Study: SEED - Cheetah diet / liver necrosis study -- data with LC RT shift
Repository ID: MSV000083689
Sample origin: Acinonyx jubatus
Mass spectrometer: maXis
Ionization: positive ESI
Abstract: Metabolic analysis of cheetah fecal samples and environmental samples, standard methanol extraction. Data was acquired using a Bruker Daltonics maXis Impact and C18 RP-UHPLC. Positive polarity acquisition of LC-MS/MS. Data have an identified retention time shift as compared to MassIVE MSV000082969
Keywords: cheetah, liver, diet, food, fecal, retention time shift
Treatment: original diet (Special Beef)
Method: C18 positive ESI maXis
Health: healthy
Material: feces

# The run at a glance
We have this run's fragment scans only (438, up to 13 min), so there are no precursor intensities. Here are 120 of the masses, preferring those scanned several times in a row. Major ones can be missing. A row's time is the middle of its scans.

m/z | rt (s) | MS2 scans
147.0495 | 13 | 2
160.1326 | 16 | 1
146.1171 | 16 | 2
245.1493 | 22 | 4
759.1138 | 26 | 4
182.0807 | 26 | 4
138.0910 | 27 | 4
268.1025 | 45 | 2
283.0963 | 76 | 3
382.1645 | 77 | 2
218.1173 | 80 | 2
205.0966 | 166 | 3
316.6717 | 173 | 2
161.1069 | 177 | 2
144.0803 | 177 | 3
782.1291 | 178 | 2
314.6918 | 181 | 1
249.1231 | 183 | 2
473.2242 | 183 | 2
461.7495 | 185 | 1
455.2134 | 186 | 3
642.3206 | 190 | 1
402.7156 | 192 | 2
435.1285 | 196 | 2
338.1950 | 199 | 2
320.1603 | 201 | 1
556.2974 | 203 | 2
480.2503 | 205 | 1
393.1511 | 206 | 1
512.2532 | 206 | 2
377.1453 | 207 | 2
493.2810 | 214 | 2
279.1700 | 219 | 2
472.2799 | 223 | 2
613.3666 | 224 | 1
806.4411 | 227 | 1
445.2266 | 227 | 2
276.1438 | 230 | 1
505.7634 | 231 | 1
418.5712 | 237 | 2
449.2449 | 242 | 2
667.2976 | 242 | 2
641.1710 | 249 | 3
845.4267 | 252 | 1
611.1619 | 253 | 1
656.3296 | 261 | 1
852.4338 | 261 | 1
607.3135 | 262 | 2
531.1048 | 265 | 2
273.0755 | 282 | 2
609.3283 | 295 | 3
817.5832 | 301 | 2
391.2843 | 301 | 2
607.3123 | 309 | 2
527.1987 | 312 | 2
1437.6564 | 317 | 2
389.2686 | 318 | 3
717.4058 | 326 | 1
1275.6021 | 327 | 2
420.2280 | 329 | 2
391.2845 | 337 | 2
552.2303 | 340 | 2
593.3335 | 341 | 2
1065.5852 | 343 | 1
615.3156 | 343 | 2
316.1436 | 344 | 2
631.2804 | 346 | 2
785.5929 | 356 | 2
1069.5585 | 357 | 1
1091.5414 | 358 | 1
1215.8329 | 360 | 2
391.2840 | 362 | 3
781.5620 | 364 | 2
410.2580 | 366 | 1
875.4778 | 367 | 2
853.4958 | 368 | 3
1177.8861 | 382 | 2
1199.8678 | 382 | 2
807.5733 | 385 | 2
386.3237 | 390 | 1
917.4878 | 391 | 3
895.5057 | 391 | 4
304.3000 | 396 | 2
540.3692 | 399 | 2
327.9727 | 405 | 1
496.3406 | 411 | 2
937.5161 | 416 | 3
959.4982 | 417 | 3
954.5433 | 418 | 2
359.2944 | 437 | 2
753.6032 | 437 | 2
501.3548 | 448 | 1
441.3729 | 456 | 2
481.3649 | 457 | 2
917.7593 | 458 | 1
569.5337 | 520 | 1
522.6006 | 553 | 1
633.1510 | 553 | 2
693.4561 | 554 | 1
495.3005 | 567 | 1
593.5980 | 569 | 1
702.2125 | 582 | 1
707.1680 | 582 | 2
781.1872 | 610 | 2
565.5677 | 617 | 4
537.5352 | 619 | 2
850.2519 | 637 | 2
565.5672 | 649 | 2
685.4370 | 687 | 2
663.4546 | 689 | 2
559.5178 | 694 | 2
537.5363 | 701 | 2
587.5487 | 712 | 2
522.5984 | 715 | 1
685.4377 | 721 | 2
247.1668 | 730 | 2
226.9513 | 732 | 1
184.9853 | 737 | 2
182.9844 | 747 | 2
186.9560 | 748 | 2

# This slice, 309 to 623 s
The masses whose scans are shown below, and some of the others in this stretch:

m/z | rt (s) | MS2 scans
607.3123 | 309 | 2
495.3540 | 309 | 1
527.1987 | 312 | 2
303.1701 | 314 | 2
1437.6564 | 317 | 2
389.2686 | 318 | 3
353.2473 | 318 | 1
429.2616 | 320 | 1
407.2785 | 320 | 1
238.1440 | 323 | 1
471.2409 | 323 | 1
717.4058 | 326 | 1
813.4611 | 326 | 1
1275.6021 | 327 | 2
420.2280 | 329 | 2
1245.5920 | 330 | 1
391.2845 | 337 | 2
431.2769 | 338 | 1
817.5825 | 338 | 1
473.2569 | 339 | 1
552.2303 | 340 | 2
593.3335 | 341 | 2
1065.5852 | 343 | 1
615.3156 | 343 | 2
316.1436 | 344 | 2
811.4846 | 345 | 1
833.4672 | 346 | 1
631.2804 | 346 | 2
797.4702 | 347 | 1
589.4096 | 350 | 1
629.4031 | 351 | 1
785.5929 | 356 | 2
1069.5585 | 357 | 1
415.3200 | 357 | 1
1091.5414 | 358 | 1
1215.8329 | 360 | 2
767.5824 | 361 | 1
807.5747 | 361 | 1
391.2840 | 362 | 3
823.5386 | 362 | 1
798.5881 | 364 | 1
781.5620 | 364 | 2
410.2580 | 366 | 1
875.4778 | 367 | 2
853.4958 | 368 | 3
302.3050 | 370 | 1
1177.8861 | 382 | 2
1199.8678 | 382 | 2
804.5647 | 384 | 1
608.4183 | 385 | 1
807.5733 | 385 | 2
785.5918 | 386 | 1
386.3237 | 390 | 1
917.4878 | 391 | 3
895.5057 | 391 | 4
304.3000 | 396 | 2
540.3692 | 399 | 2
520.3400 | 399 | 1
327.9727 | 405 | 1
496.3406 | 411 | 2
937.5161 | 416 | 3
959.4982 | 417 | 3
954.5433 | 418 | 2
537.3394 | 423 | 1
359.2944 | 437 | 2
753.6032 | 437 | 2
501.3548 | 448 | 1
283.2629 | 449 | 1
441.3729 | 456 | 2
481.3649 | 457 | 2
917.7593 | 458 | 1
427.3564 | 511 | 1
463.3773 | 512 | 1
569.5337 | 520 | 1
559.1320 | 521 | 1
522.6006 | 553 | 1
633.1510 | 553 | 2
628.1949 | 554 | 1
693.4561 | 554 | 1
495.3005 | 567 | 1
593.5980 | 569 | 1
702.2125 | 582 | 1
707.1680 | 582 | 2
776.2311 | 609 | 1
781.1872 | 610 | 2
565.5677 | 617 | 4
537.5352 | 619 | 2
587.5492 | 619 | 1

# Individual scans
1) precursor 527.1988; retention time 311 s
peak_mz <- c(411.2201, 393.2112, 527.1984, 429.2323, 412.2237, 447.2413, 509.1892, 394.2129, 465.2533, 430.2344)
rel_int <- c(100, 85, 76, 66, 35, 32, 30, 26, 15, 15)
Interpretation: Tentative formulas, best first: C23H35N4O6S2+, score 0.18. Precursor loses H2O to 509.1892, SO3 to 447.2413.

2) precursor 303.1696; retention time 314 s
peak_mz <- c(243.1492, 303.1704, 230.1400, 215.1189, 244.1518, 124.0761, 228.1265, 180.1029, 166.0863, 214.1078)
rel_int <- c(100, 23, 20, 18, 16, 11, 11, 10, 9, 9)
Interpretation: Tentatively CCC1=C(C)C(=O)NC1=Cc1[nH]c(C)c(CCC(=O)O)c1C or a related isomer (C17H22N2O3, [M+H]+). Class: Tetrapyrroles and derivatives.
Assigned peaks: 303.1704 C17H23N2O3+ (precursor); 243.1492 C15H19N2O+ (C2H4O2 lost); 230.1400 C14H18N2O+•; 166.0863 C9H12NO2+; 124.0761 C7H10NO+
Chance of each structure for C17H22N2O3 [M+H]+: CCC1=C(C)C(=O)NC1=Cc1[nH]c(C)c(CCC(=O)O)c1C, p=10%; CCC1=C(CC)C(=Cc2[nH]cc(CCC(=O)O)c2C)NC1=O, p=4%; CCC1=C(C)C(=O)NC1=Cc1cc(C)c(CCCC(=O)O)[nH]1, p=3%; none of these, p=83%

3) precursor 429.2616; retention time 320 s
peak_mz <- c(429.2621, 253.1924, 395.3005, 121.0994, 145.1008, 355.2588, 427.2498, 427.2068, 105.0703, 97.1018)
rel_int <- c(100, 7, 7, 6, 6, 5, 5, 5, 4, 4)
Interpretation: Best ion formula, uncertain: C24H38NaO5+. A better scan would help confirm this.
Assigned peaks: 429.2621 C24H38NaO5+ (precursor); 355.2588 C22H36NaO2+ (C2H2O3 lost); 145.1008 C11H13+; 105.0703 C8H9+; 97.1018 C7H13+

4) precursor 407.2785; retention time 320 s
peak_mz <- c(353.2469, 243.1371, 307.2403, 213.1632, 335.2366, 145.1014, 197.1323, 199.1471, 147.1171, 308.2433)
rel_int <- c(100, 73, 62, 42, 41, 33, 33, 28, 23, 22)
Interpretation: Neutral formula C24H38O5 ([M+H]+); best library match 3-alpha-7-beta-12-keto, SMILES CC(CCC(=O)O)C1CCC2C3C(O)CC4CC(O)CCC4(C)C3CC(=O)C12C.
Assigned peaks: 353.2469 C24H33O2+ (3 H2O lost); 335.2366 C24H31O+; 307.2403 C23H31+; 213.1632 C16H21+; 199.1471 C15H19+; 197.1323 C15H17+; 147.1171 C11H15+; 145.1014 C11H13+

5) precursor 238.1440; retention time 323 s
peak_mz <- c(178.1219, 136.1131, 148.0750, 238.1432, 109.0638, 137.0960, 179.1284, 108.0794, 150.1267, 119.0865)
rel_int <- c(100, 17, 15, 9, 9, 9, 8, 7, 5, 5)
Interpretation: C13H20NO3+; most likely C13H19NO3 as [M+H]+. No structure assigned.
Assigned peaks: 238.1432 C13H20NO3+ (precursor); 178.1219 C11H16NO+ (C2H4O2 lost); 150.1267 C10H16N+ (C3H4O3 lost); 148.0750 C9H10NO+ (C4H10O2 lost); 137.0960 C9H13O+; 109.0638 C7H9O+

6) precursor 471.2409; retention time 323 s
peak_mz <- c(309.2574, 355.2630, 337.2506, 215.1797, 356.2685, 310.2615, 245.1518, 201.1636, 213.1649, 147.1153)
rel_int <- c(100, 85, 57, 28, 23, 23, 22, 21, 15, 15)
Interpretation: C24H39O7S+; most likely C24H38O7S as [M+H]+. No structure assigned.

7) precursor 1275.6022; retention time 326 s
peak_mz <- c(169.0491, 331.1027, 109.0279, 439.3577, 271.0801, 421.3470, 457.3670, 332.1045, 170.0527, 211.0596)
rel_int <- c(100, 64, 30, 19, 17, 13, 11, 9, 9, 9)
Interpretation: [M+H]+ of C61H94O28; probably Soyasaponin Af, CC(=O)OCC1OC(OC2C(O)COC(OC3C(O)C(C)(C)CC4C5=CCC6C7(C)CCC(OC8OC(C(=O)O)C(O)C(O)C8OC8OC(CO)C(O)C(O)C8O)C(C)(CO)C7CCC6(C)C5(C)CCC43C)C2O)C(OC(C)=O)C(OC(C)=O)C1OC(C)=O or a near isomer.
Assigned peaks: 457.3670 C30H49O3+; 439.3577 C30H47O2+; 421.3470 C30H45O+; 331.1027 C14H19O9+; 271.0801 C12H15O7+; 211.0596 C10H11O5+; 169.0491 C8H9O4+; 109.0279 C6H5O2+

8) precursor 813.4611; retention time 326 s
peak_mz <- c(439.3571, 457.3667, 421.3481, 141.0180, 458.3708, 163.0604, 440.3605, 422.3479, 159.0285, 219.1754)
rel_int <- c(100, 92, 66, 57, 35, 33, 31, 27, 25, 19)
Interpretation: Tentatively Kudzusaponin SA1, CC1(C)CC2C3=CCC4C5(C)CCC(OC6OC(C(=O)O)C(O)C(O)C6OC6OC(CO)C(O)C(O)C6O)C(C)(CO)C5CCC4(C)C3(C)CCC2(C)C(O)C1O or a related isomer (C42H68O15, [M+H]+).
Assigned peaks: 457.3667 C30H49O3+; 439.3571 C30H47O2+; 163.0604 C6H11O5+; 159.0285 C6H7O5+; 141.0180 C6H5O4+
Chance of each structure for C42H68O15 [M+H]+: Kudzusaponin SA1, CC1(C)CC2C3=CCC4C5(C)CCC(OC6OC(C(=O)O)C(O)C(O)C6OC6OC(CO)C(O)C(O)C6O)C(C)(CO)C5CCC4(C)C3(C)CCC2(C)C(O)C1O, p=35%; CC1(CO)CCC2(CO)C(O)CC3(C)C(=CCC4C5(C)CCC(OC6OC(C(=O)O)C(O)C(OC7OC(CO)C(O)C(O)C7O)C6O)C(C)(C)C5CCC43C)C2C1, p=4%; CC1(CO)CC(O)C2(C)CCC3(C)C(=CCC4C5(C)CCC(OC6OC(C(=O)O)C(O)C(O)C6OC6OC(CO)C(O)C(O)C6O)C(C)(CO)C5CCC43C)C2C1, p=4%; none of these, p=57%

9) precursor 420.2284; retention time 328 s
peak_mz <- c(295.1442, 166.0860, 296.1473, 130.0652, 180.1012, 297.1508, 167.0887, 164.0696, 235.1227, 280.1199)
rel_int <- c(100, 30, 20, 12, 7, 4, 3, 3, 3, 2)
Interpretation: Best ion formula, uncertain: C25H30N3O3+.
Assigned peaks: 295.1442 C18H19N2O2+; 180.1012 C10H14NO2+; 166.0860 C9H12NO2+; 130.0652 C9H8N+

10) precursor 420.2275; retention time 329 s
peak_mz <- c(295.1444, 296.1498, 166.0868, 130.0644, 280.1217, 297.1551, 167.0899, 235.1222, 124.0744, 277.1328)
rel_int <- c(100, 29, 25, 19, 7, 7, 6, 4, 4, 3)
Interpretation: Best ion formula, uncertain: C25H30N3O3+. Another ion of the same compound would help confirm this.
Assigned peaks: 295.1444 C18H19N2O2+; 166.0868 C9H12NO2+; 130.0644 C9H8N+

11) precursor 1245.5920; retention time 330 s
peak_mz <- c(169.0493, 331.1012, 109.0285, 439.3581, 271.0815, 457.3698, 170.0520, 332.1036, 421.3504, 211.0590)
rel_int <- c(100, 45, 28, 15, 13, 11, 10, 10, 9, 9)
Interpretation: Tentatively Soyasaponin Ah, CC(=O)OCC1OC(OC2C(O)COC(OC3C(O)C(C)(C)CC4C5=CCC6C7(C)CCC(OC8OC(C(=O)O)C(O)C(O)C8OC8OCC(O)C(O)C8O)C(C)(CO)C7CCC6(C)C5(C)CCC43C)C2O)C(OC(C)=O)C(OC(C)=O)C1OC(C)=O or a related isomer (C60H92O27, [M+H]+).
Assigned peaks: 439.3581 C30H47O2+; 421.3504 C23H49O6+; 331.1012 C14H19O9+; 271.0815 C12H15O7+; 211.0590 C10H11O5+; 169.0493 C8H9O4+; 109.0285 C6H5O2+

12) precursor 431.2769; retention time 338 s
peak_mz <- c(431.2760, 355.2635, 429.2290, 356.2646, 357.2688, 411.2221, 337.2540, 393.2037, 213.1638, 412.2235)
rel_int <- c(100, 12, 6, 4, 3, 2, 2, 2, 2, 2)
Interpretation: cholic acid, CC(CCC(=O)O)C1CCC2C3C(O)CC4CC(O)CCC4(C)C3CC(O)C12C or a close isomer (C24H40O5, [M+Na]+).

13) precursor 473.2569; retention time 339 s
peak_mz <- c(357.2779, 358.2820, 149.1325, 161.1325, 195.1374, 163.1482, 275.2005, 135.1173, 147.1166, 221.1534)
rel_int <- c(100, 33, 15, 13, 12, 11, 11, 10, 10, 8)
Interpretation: The ion is C24H41O7S+. Much of the strong signal is not assigned to this ion.

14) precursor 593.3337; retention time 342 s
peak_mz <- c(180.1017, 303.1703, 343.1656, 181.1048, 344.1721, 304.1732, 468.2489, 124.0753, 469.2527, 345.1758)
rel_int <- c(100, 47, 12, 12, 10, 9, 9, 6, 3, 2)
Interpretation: [M+H]+ of C33H44N4O6; best candidate, uncertain: Urobilinogen, CCC1=C(C)C(Cc2[nH]c(Cc3[nH]c(CC4NC(=O)C(C)=C4CC)c(C)c3CCC(=O)O)c(CCC(=O)O)c2C)NC1=O.
Assigned peaks: 468.2489 C26H34N3O5+; 343.1656 C19H23N2O4+; 303.1703 C17H23N2O3+; 180.1017 C10H14NO2+; 124.0753 C7H10NO+
Chance of each structure for C33H44N4O6 [M+H]+: Urobilinogen, CCC1=C(C)C(Cc2[nH]c(Cc3[nH]c(CC4NC(=O)C(C)=C4CC)c(C)c3CCC(=O)O)c(CCC(=O)O)c2C)NC1=O, p=69%; CCC1=C(C)C(Cc2[nH]c(Cc3[nH]c(CC4NC(=O)C(CC)=C4C)c(C)c3CCC(=O)O)c(CCC(=O)O)c2C)NC1=O, p=6%; none of these, p=25%

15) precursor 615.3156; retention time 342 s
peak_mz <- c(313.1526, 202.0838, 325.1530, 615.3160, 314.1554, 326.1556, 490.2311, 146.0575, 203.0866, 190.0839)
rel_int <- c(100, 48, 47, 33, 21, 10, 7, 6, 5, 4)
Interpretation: Comes out with scan 14, and together they fit one molecule, C33H44N4O6, as [M+H]+ there and [M+Na]+ here. Likely Urobilinogen, CCC1=C(C)C(Cc2[nH]c(Cc3[nH]c(CC4NC(=O)C(C)=C4CC)c(C)c3CCC(=O)O)c(CCC(=O)O)c2C)NC1=O (C33H44N4O6, [M+Na]+). Class: Tetrapyrroles and derivatives.
Assigned peaks: 615.3160 C33H44N4NaO6+ (precursor); 202.0838 C10H13NNaO2+; 146.0575 C7H9NNaO+
Chance of each structure for C33H44N4O6 [M+Na]+: Urobilinogen, CCC1=C(C)C(Cc2[nH]c(Cc3[nH]c(CC4NC(=O)C(C)=C4CC)c(C)c3CCC(=O)O)c(CCC(=O)O)c2C)NC1=O, p=72%; CCC1=C(C)C(Cc2[nH]c(Cc3[nH]c(CC4NC(=O)C(CC)=C4C)c(C)c3CCC(=O)O)c(CCC(=O)O)c2C)NC1=O, p=8%; none of these, p=20%

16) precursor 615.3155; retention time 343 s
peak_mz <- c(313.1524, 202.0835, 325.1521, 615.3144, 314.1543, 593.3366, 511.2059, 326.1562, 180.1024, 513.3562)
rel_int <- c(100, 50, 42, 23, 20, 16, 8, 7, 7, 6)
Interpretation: Comes out with scan 14, and together they fit one molecule, C33H44N4O6, as [M+H]+ there and [M+Na]+ here. [M+Na]+ of C33H44N4O6; best candidate, uncertain: Urobilinogen, CCC1=C(C)C(Cc2[nH]c(Cc3[nH]c(CC4NC(=O)C(C)=C4CC)c(C)c3CCC(=O)O)c(CCC(=O)O)c2C)NC1=O. Class: Tetrapyrroles and derivatives.
Assigned peaks: 615.3144 C33H44N4NaO6+ (precursor); 325.1521 C17H22N2NaO3+; 313.1524 C16H22N2NaO3+; 202.0835 C10H13NNaO2+; 180.1024 C10H14NO2+
Chance of each structure for C33H44N4O6 [M+Na]+: Urobilinogen, CCC1=C(C)C(Cc2[nH]c(Cc3[nH]c(CC4NC(=O)C(C)=C4CC)c(C)c3CCC(=O)O)c(CCC(=O)O)c2C)NC1=O, p=53%; CCC1=C(C)C(Cc2[nH]c(Cc3[nH]c(CC4NC(=O)C(CC)=C4C)c(C)c3CCC(=O)O)c(CCC(=O)O)c2C)NC1=O, p=16%; none of these, p=31%

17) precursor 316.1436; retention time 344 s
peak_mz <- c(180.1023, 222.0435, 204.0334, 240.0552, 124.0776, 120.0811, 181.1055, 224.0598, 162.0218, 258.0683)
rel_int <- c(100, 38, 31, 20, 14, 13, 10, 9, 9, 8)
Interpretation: Probably not a sample metabolite as such: calcium adduct ion, CaC13H26NO5+.

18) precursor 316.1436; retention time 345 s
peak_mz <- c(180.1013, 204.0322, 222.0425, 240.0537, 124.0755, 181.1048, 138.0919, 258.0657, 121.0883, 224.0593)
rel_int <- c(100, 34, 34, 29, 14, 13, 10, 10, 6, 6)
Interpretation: Probably not a sample metabolite as such: calcium adduct ion, CaC13H26NO5+.

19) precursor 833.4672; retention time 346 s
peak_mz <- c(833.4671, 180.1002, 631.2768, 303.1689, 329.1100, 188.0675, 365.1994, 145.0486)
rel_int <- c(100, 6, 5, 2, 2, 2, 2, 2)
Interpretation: Best ion formula, uncertain: C43H70NaO14+. A better scan would help confirm this.

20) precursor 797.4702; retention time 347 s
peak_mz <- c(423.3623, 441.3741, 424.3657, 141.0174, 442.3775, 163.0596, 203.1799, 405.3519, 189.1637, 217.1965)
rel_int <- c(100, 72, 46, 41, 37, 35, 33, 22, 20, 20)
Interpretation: Tentatively Soyasaponin III, CC1(C)CC(O)C2(C)CCC3(C)C(=CCC4C5(C)CCC(OC6OC(C(=O)O)C(O)C(O)C6OC6OC(CO)C(O)C(O)C6O)C(C)(CO)C5CCC43C)C2C1 or a related isomer (C42H68O14, [M+H]+).
Assigned peaks: 442.3775 C30H50O2+•; 441.3741 C30H49O2+; 423.3623 C30H47O+; 405.3519 C30H45+; 203.1799 C15H23+; 189.1637 C14H21+; 163.0596 C6H11O5+; 141.0174 C6H5O4+

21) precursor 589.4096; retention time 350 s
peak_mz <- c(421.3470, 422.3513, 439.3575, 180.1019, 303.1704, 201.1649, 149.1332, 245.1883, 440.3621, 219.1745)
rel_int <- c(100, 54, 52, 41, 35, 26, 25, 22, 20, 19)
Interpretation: Best ion formula, uncertain: C35H57O7+.
Assigned peaks: 439.3575 C30H47O2+; 422.3513 C30H46O+•; 421.3470 C30H45O+; 245.1883 C17H25O+; 219.1745 C15H23O+; 149.1332 C11H17+

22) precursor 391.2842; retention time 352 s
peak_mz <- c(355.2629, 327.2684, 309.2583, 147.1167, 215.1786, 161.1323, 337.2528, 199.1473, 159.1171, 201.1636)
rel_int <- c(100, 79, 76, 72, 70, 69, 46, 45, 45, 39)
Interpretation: Neutral formula C24H38O4 ([M+H]+); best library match 12-Ketolithocholic acid, SMILES CC(CCC(=O)O)C1CCC2C3CCC4CC(O)CCC4(C)C3CC(=O)C12C.
Assigned peaks: 355.2629 C24H35O2+ (2 H2O lost); 337.2528 C24H33O+ (3 H2O lost); 327.2684 C23H35O+ (CH2O2 + H2O lost); 309.2583 C23H33+; 215.1786 C16H23+; 201.1636 C15H21+; 199.1473 C15H19+; 161.1323 C12H17+; 159.1171 C12H15+; 147.1167 C11H15+

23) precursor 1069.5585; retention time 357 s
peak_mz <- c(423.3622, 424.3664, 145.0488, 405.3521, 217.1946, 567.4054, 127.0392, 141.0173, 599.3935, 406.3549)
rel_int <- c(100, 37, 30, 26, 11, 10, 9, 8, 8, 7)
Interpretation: [M+H]+ of C54H84O21; probably Soyasaponin bg, CC1=C(O)C(=O)CC(OC2CC(C)(C)CC3C4=CCC5C6(C)CCC(OC7OC(C(=O)O)C(O)C(O)C7OC7OC(CO)C(O)C(O)C7OC7OC(C)C(O)C(O)C7O)C(C)(CO)C6CCC5(C)C4(C)CCC23C)O1 or a near isomer.
Assigned peaks: 599.3935 C36H55O7+; 423.3622 C30H47O+; 405.3521 C30H45+; 217.1946 C16H25+; 145.0488 C6H9O4+; 141.0173 C6H5O4+; 127.0392 C6H7O3+

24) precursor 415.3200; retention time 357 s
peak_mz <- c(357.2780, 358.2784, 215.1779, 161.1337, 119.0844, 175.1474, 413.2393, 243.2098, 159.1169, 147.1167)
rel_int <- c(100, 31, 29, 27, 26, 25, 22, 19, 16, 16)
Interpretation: Tentatively CC(CCC(=O)OCCCO)C1CCC2C3CCC4CC(O)CCC4(C)C3CC(O)C12C or a related isomer (C27H46O5, [M+H-2H2O]+).
Assigned peaks: 357.2780 C24H37O2+ (C3H6O lost); 243.2098 C18H27+; 215.1779 C16H23+; 175.1474 C13H19+; 159.1169 C12H15+; 147.1167 C11H15+; 119.0844 C9H11+
Chance of each structure: CC(CCC(=O)OCCCO)C1CCC2C3CCC4CC(O)CCC4(C)C3CC(O)C12C as [M+H-2H2O]+, p=30%; CC(CCC(=O)OCCCO)C1CCC2C3C(O)CC4CC(O)CCC4(C)C3CCC12C as [M+H-2H2O]+, p=14%; C=CCOC(=O)CCC(C)C1CCC2C3CCC4CC(O)CCC4(C)C3CC(O)C12C as [M+H-H2O]+, p=7%; COCCOC(=O)CCC(C)C1CCC2C3CCC4CC(O)CCC4(C)C3CC(O)C12C as [M+H-2H2O]+, p=3%; none of these, p=46%

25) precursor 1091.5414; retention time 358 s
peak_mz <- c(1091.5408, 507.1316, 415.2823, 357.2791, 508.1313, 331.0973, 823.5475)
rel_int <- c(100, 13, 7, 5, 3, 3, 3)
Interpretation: Appears at about the same time as scan 23, and the two masses fit one molecule, C54H84O21, as [M+H]+ there and [M+Na]+ here. Tentatively Soyasaponin bg, CC1=C(O)C(=O)CC(OC2CC(C)(C)CC3C4=CCC5C6(C)CCC(OC7OC(C(=O)O)C(O)C(O)C7OC7OC(CO)C(O)C(O)C7OC7OC(C)C(O)C(O)C7O)C(C)(CO)C6CCC5(C)C4(C)CCC23C)O1 or a related isomer (C54H84O21, [M+Na]+).
Assigned peaks: 1091.5408 C54H84NaO21+ (precursor); 357.2791 C24H37O2+; 331.0973 C21H15O4+

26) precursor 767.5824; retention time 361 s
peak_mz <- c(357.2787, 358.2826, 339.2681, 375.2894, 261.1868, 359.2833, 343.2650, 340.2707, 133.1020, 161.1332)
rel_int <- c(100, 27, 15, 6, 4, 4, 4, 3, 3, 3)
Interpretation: Best ion formula, uncertain: C48H79O7+. Another ion of the same compound would help confirm this.
Assigned peaks: 375.2894 C24H39O3+; 357.2787 C24H37O2+; 339.2681 C24H35O+

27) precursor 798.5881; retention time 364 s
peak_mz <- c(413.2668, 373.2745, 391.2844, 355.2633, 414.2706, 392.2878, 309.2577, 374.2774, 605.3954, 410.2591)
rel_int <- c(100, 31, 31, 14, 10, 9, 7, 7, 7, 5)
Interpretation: This mass peaks at the same time as that of scan 22, and together they fit one molecule, C24H38O4, as [M+H]+ there and [2M+NH4]+ here. That would make the ion C48H80NO8+.
Assigned peaks: 413.2668 C26H37O4+; 391.2844 C24H39O4+; 373.2745 C24H37O3+; 355.2633 C24H35O2+; 309.2577 C23H33+

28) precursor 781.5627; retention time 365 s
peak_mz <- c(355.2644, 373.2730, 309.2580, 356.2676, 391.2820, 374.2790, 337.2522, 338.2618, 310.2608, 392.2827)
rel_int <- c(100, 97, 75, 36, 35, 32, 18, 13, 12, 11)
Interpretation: This mass peaks at the same time as that of scan 22, and together they fit one molecule, C24H38O4, as [M+H]+ there and [2M+H]+ here. The ion is then C48H77O8+.
Assigned peaks: 391.2820 C24H39O4+; 373.2730 C24H37O3+; 337.2522 C24H33O+; 309.2580 C23H33+

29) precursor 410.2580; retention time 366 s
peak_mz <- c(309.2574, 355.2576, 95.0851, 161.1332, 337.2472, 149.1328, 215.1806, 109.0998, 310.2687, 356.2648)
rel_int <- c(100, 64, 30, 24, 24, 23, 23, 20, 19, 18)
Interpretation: Small ions: 149.1328 C11H17+, 95.0851 C7H11+.

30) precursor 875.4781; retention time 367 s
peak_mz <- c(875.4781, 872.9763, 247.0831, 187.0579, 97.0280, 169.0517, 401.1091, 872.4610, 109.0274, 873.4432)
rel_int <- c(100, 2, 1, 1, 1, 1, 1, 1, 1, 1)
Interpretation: The ion is C45H72NaO15+. Another ion of the same compound would help confirm this.

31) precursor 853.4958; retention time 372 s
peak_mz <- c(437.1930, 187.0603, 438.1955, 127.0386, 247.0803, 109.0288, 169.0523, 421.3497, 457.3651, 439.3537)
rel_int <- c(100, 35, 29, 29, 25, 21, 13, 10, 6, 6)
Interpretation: C45H73O15+; most likely C45H72O15 as [M+H]+. No structure assigned.
Assigned peaks: 457.3651 C30H49O3+; 437.1930 C26H29O6+; 421.3497 C23H49O6+; 247.0803 C10H15O7+; 187.0603 C8H11O5+; 127.0386 C6H7O3+; 109.0288 C6H5O2+

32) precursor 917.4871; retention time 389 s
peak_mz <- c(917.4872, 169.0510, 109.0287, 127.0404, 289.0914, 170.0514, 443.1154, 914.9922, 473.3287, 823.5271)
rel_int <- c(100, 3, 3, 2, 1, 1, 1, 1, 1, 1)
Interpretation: Best ion formula, uncertain: C47H74NaO16+. A better scan would help confirm this.

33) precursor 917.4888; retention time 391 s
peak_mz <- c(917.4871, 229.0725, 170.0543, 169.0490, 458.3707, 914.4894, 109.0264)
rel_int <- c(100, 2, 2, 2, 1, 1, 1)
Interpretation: Best ion formula, uncertain: C47H74NaO16+. A better scan would help confirm this.
Assigned peaks: 917.4871 C47H74NaO16+ (precursor); 169.0490 C8H9O4+; 109.0264 C4H6NaO2+

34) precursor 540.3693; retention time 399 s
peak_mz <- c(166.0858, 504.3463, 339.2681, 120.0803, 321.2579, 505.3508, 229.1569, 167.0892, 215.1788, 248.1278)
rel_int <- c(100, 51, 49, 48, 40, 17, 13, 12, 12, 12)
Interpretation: Likely Phe-DCA, CC(CCC(=O)NC(Cc1ccccc1)C(=O)O)C1CCC2C3CCC4CC(O)CCC4(C)C3CC(O)C12C (C33H49NO5, [M+H]+). Class: Steroids and steroid derivatives.
Assigned peaks: 504.3463 C33H46NO3+ (2 H2O lost); 339.2681 C24H35O+; 321.2579 C24H33+; 248.1278 C14H18NO3+ from *C(C)CCC(=O)NC(Cc1ccccc1)C(=O)O; 215.1788 C16H23+; 166.0858 C9H12NO2+ from *NC(Cc1ccccc1)C(=O)O; 120.0803 C8H10N+ phenylalanine immonium
Chance of each structure for C33H49NO5 [M+H]+: Phe-DCA, CC(CCC(=O)NC(Cc1ccccc1)C(=O)O)C1CCC2C3CCC4CC(O)CCC4(C)C3CC(O)C12C, p=72%; Phenylalanine conjugated chenodeoxycholic acid, CC(CCC(=O)NC(Cc1ccccc1)C(=O)O)C1CCC2C3C(O)CC4CC(O)CCC4(C)C3CCC12C, p=4%; none of these, p=24%

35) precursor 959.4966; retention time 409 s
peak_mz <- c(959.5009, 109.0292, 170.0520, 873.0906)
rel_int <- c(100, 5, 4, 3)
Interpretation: The ion is C49H76NaO17+. Another ion of the same compound would help confirm this.

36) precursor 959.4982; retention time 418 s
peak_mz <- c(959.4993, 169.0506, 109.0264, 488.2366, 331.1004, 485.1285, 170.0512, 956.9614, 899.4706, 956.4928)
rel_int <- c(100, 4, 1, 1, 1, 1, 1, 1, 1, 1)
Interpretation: C49H76NaO17+; most likely C49H76O17 as [M+Na]+. No structure assigned. Class: Prenol lipids. Another ion of the same compound would help confirm this.
Assigned peaks: 959.4993 C49H76NaO17+ (precursor); 899.4706 C47H72NaO15+ (C2H4O2 lost); 488.2366 C25H37NaO8+•; 109.0264 C4H6NaO2+

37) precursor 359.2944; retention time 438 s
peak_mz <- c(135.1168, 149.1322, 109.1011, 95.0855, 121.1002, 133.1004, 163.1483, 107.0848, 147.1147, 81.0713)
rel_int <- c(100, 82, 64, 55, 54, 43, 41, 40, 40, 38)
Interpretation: [M+H-H2O]+ of C24H40O3; best candidate, uncertain: Lithocholic acid, CC(CCC(=O)O)C1CCC2C3CCC4CC(O)CCC4(C)C3CCC12C.
Assigned peaks: 163.1483 C12H19+; 149.1322 C11H17+; 135.1168 C10H15+; 133.1004 C10H13+; 121.1002 C9H13+; 109.1011 C8H13+; 107.0848 C8H11+; 95.0855 C7H11+
Chance of each structure for C24H40O3 [M+H-H2O]+: Lithocholic acid, CC(CCC(=O)O)C1CCC2C3CCC4CC(O)CCC4(C)C3CCC12C, p=60%; CC(CCC(=O)O)C1CCC2C3CCC4CCCC(O)C4(C)C3CCC12C, p=4%; 7alpha-Hydroxy-5beta-cholan-24-oic Acid, CC(CCC(=O)O)C1CCC2C3C(O)CC4CCCCC4(C)C3CCC12C, p=3%; none of these, p=33%

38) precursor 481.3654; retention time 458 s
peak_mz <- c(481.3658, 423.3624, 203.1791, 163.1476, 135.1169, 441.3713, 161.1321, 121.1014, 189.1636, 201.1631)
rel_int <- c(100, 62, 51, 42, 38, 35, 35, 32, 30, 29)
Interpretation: C30H50NaO3+; most likely C30H50O3 as [M+Na]+. No structure assigned.
Assigned peaks: 481.3658 C30H50NaO3+ (precursor); 423.3624 C30H47O+; 203.1791 C15H23+; 201.1631 C15H21+; 189.1636 C14H21+; 163.1476 C12H19+; 161.1321 C12H17+; 135.1169 C10H15+; 121.1014 C9H13+

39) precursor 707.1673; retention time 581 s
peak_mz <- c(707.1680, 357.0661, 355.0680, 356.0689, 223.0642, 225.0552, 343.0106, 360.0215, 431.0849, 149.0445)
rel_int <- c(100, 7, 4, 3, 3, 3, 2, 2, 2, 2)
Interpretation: Reads as siloxane background ion.

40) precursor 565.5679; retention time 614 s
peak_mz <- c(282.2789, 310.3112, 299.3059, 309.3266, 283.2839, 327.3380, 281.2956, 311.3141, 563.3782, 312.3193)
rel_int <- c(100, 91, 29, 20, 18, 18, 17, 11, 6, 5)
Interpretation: [M+H]+ of C36H72N2O2; probably N-[2-(hexadecanoylamino)ethyl]octadecanamide, CCCCCCCCCCCCCCCCCC(=O)NCCNC(=O)CCCCCCCCCCCCCCC or a near isomer.
Assigned peaks: 327.3380 C20H43N2O+; 310.3112 C20H40NO+; 309.3266 C20H41N2+; 299.3059 C18H39N2O+; 282.2789 C18H36NO+; 281.2956 C18H37N2+

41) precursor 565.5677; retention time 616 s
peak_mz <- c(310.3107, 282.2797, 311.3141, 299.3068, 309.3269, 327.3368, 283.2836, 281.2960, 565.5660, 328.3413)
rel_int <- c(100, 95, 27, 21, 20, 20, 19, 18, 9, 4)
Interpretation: [M+H]+ of C36H72N2O2; probably N-[2-(hexadecanoylamino)ethyl]octadecanamide, CCCCCCCCCCCCCCCCCC(=O)NCCNC(=O)CCCCCCCCCCCCCCC or a near isomer. Class: Fatty Acyls.
Assigned peaks: 565.5660 C36H73N2O2+ (precursor); 327.3368 C20H43N2O+; 310.3107 C20H40NO+; 309.3269 C20H41N2+; 282.2797 C18H36NO+

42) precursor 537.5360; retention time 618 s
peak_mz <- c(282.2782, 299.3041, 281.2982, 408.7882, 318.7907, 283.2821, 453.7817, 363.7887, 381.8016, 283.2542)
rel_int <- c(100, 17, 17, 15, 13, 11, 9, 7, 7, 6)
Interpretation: Tentatively N-[2-(hexadecanoylamino)ethyl]hexadecanamide, CCCCCCCCCCCCCCCC(=O)NCCNC(=O)CCCCCCCCCCCCCCC or a related isomer (C34H68N2O2, [M+H]+).
Assigned peaks: 299.3041 C18H39N2O+; 282.2782 C18H36NO+

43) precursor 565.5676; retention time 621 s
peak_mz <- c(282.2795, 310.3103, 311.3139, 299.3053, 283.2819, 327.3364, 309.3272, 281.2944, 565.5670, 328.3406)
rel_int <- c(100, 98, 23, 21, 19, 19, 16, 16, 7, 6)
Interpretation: [M+H]+ of C36H72N2O2; probably N-[2-(hexadecanoylamino)ethyl]octadecanamide, CCCCCCCCCCCCCCCCCC(=O)NCCNC(=O)CCCCCCCCCCCCCCC or a near isomer.
Assigned peaks: 565.5670 C36H73N2O2+ (precursor); 327.3364 C20H43N2O+; 310.3103 C20H40NO+; 309.3272 C20H41N2+; 299.3053 C18H39N2O+; 282.2795 C18H36NO+; 281.2944 C18H37N2+

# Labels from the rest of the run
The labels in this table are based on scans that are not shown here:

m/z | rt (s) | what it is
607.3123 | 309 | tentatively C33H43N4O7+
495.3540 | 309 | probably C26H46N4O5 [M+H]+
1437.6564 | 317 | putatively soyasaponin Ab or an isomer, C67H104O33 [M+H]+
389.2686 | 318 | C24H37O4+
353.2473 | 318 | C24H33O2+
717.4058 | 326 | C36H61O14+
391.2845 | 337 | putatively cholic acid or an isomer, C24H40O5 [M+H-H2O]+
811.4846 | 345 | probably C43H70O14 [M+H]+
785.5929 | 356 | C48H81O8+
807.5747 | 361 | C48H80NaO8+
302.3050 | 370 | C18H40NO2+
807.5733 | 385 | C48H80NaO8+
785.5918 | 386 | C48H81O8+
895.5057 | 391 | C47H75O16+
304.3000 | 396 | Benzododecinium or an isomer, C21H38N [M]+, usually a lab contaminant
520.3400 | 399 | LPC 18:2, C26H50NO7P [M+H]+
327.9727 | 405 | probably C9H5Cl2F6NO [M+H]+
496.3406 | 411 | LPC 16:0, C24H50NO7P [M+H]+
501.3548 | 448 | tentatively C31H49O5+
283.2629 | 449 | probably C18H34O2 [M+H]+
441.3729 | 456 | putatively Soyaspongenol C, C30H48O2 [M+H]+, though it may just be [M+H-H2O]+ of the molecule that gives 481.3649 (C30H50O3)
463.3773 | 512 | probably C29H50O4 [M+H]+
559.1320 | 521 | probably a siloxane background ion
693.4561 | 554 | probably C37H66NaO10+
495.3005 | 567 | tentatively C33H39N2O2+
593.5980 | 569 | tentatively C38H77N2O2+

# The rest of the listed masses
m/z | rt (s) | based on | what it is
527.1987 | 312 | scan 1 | unknown
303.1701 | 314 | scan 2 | tentatively CCC1=C(C)C(=O)NC1=Cc1[nH]c(C)c(CCC(=O)O)c1C or an isomer, C17H22N2O3 [M+H]+
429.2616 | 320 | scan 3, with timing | probably [M+Na]+ of the molecule that gives 407.2785 (putatively 3-alpha-7-beta-12-keto)
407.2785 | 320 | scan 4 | putatively 3-alpha-7-beta-12-keto, C24H38O5 [M+H]+
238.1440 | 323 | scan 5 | probably C13H19NO3 [M+H]+
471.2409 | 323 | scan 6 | probably C24H38O7S [M+H]+
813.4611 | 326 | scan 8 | tentatively Kudzusaponin SA1 or an isomer, C42H68O15 [M+H]+
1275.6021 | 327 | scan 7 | likely Soyasaponin Af or an isomer, C61H94O28 [M+H]+
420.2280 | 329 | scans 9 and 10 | tentatively C25H30N3O3+
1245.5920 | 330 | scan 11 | tentatively Soyasaponin Ah or an isomer, C60H92O27 [M+H]+
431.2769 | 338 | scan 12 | likely cholic acid or an isomer, C24H40O5 [M+Na]+
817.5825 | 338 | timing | probably [2M+H]+ of the molecule that gives 431.2769 (likely cholic acid or an isomer)
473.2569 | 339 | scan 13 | probably C24H41O7S+ (the spectrum may be mixed)
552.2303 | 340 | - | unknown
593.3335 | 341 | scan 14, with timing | probably [M+H]+ of the molecule that gives 615.3156 (likely Urobilinogen)
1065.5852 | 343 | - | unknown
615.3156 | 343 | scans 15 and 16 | likely Urobilinogen, C33H44N4O6 [M+Na]+
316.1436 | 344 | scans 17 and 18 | probably a calcium adduct ion
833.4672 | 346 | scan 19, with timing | probably [M+Na]+ of the molecule that gives 811.4846 (C43H70O14)
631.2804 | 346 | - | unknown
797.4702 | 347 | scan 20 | tentatively Soyasaponin III or an isomer, C42H68O14 [M+H]+
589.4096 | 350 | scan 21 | tentatively C35H57O7+
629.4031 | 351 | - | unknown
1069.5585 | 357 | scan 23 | likely Soyasaponin bg or an isomer, C54H84O21 [M+H]+
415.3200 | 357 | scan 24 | tentatively CC(CCC(=O)OCCCO)C1CCC2C3CCC4CC(O)CCC4(C)C3CC(O)C12C or an isomer, C27H46O5 [M+H-2H2O]+
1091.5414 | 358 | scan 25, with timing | probably [M+Na]+ of the molecule that gives 1069.5585 (likely Soyasaponin bg or an isomer)
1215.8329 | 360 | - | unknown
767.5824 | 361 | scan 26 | tentatively C48H79O7+
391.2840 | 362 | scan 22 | putatively 12-Ketolithocholic acid, C24H38O4 [M+H]+
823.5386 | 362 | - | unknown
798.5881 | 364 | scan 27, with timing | probably [2M+NH4]+ of the molecule that gives 391.2840 (putatively 12-Ketolithocholic acid)
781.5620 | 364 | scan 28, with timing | probably [2M+H]+ of the molecule that gives 391.2840 (putatively 12-Ketolithocholic acid)
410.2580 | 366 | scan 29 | unknown
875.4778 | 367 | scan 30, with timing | probably [M+Na]+ of the molecule that gives 853.4958 (C45H72O15)
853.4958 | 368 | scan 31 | probably C45H72O15 [M+H]+
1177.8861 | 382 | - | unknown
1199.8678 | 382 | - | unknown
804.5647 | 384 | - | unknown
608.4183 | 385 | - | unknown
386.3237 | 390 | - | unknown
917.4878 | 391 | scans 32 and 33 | tentatively C47H74NaO16+
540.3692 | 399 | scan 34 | likely Phe-DCA, C33H49NO5 [M+H]+
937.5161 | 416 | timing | probably [M+H]+ of the molecule that gives 959.4982 (C49H76O17)
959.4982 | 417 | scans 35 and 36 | probably C49H76O17 [M+Na]+
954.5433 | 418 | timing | probably [M+NH4]+ of the molecule that gives 959.4982 (C49H76O17)
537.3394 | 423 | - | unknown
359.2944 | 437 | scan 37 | tentatively Lithocholic acid, C24H40O3 [M+H-H2O]+
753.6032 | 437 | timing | probably [2M+H]+ of the molecule that gives 359.2944 (tentatively Lithocholic acid)
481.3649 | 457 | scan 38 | probably C30H50O3 [M+Na]+
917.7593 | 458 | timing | probably [2M+H]+ of the molecule that gives 481.3649 (C30H50O3)
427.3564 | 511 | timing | probably [M+H-2H2O]+ of the molecule that gives 463.3773 (C29H50O4)
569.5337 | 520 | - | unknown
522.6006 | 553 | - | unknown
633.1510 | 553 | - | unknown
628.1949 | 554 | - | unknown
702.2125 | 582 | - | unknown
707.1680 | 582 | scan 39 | probably a siloxane background ion
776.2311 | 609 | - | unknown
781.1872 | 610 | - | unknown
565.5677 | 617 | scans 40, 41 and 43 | likely N-[2-(hexadecanoylamino)ethyl]octadecanamide or an isomer, C36H72N2O2 [M+H]+, usually a lab contaminant
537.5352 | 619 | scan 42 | tentatively N-[2-(hexadecanoylamino)ethyl]hexadecanamide or an isomer, C34H68N2O2 [M+H]+, usually a lab contaminant
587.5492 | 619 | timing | probably [M+Na]+ of the molecule that gives 565.5677 (likely N-[2-(hexadecanoylamino)ethyl]octadecanamide or an isomer), usually a lab contaminant

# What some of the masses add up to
- At 320 s, 2 masses probably come from one molecule, putatively 3-alpha-7-beta-12-keto (C24H38O5): 407.2785 [M+H]+ and 429.2616 [M+Na]+.
- At 338 s, 2 masses probably come from one molecule, likely cholic acid or an isomer (C24H40O5): 431.2769 [M+Na]+ and 817.5825 [2M+H]+.
- At 343 s, 2 masses probably come from one molecule, likely Urobilinogen (C33H44N4O6): 615.3156 [M+Na]+ and 593.3335 [M+H]+.
- At 345 s, 2 masses probably come from one molecule, C43H70O14: 811.4846 [M+H]+ and 833.4672 [M+Na]+.
- At 357 s, 2 masses probably come from one molecule, likely Soyasaponin bg or an isomer (C54H84O21): 1069.5585 [M+H]+ and 1091.5414 [M+Na]+.
- At 362 s, 3 masses probably come from one molecule, putatively 12-Ketolithocholic acid (C24H38O4): 391.2840 [M+H]+, 781.5620 [2M+H]+ and 798.5881 [2M+NH4]+.
- At 368 s, 2 masses probably come from one molecule, C45H72O15: 853.4958 [M+H]+ and 875.4778 [M+Na]+.
- At 417 s, 3 masses probably come from one molecule, C49H76O17: 959.4982 [M+Na]+, 937.5161 [M+H]+ and 954.5433 [M+NH4]+.
- At 437 s, 2 masses probably come from one molecule, tentatively Lithocholic acid (C24H40O3): 359.2944 [M+H-H2O]+ and 753.6032 [2M+H]+.
- At 457 s, 2 masses probably come from one molecule, C30H50O3: 481.3649 [M+Na]+ and 917.7593 [2M+H]+.
- At 512 s, 2 masses probably come from one molecule, C29H50O4: 463.3773 [M+H]+ and 427.3564 [M+H-2H2O]+.
- At 617 s, 2 masses probably come from one molecule, likely N-[2-(hexadecanoylamino)ethyl]octadecanamide or an isomer (C36H72N2O2), usually a lab contaminant: 565.5677 [M+H]+ and 587.5492 [M+Na]+.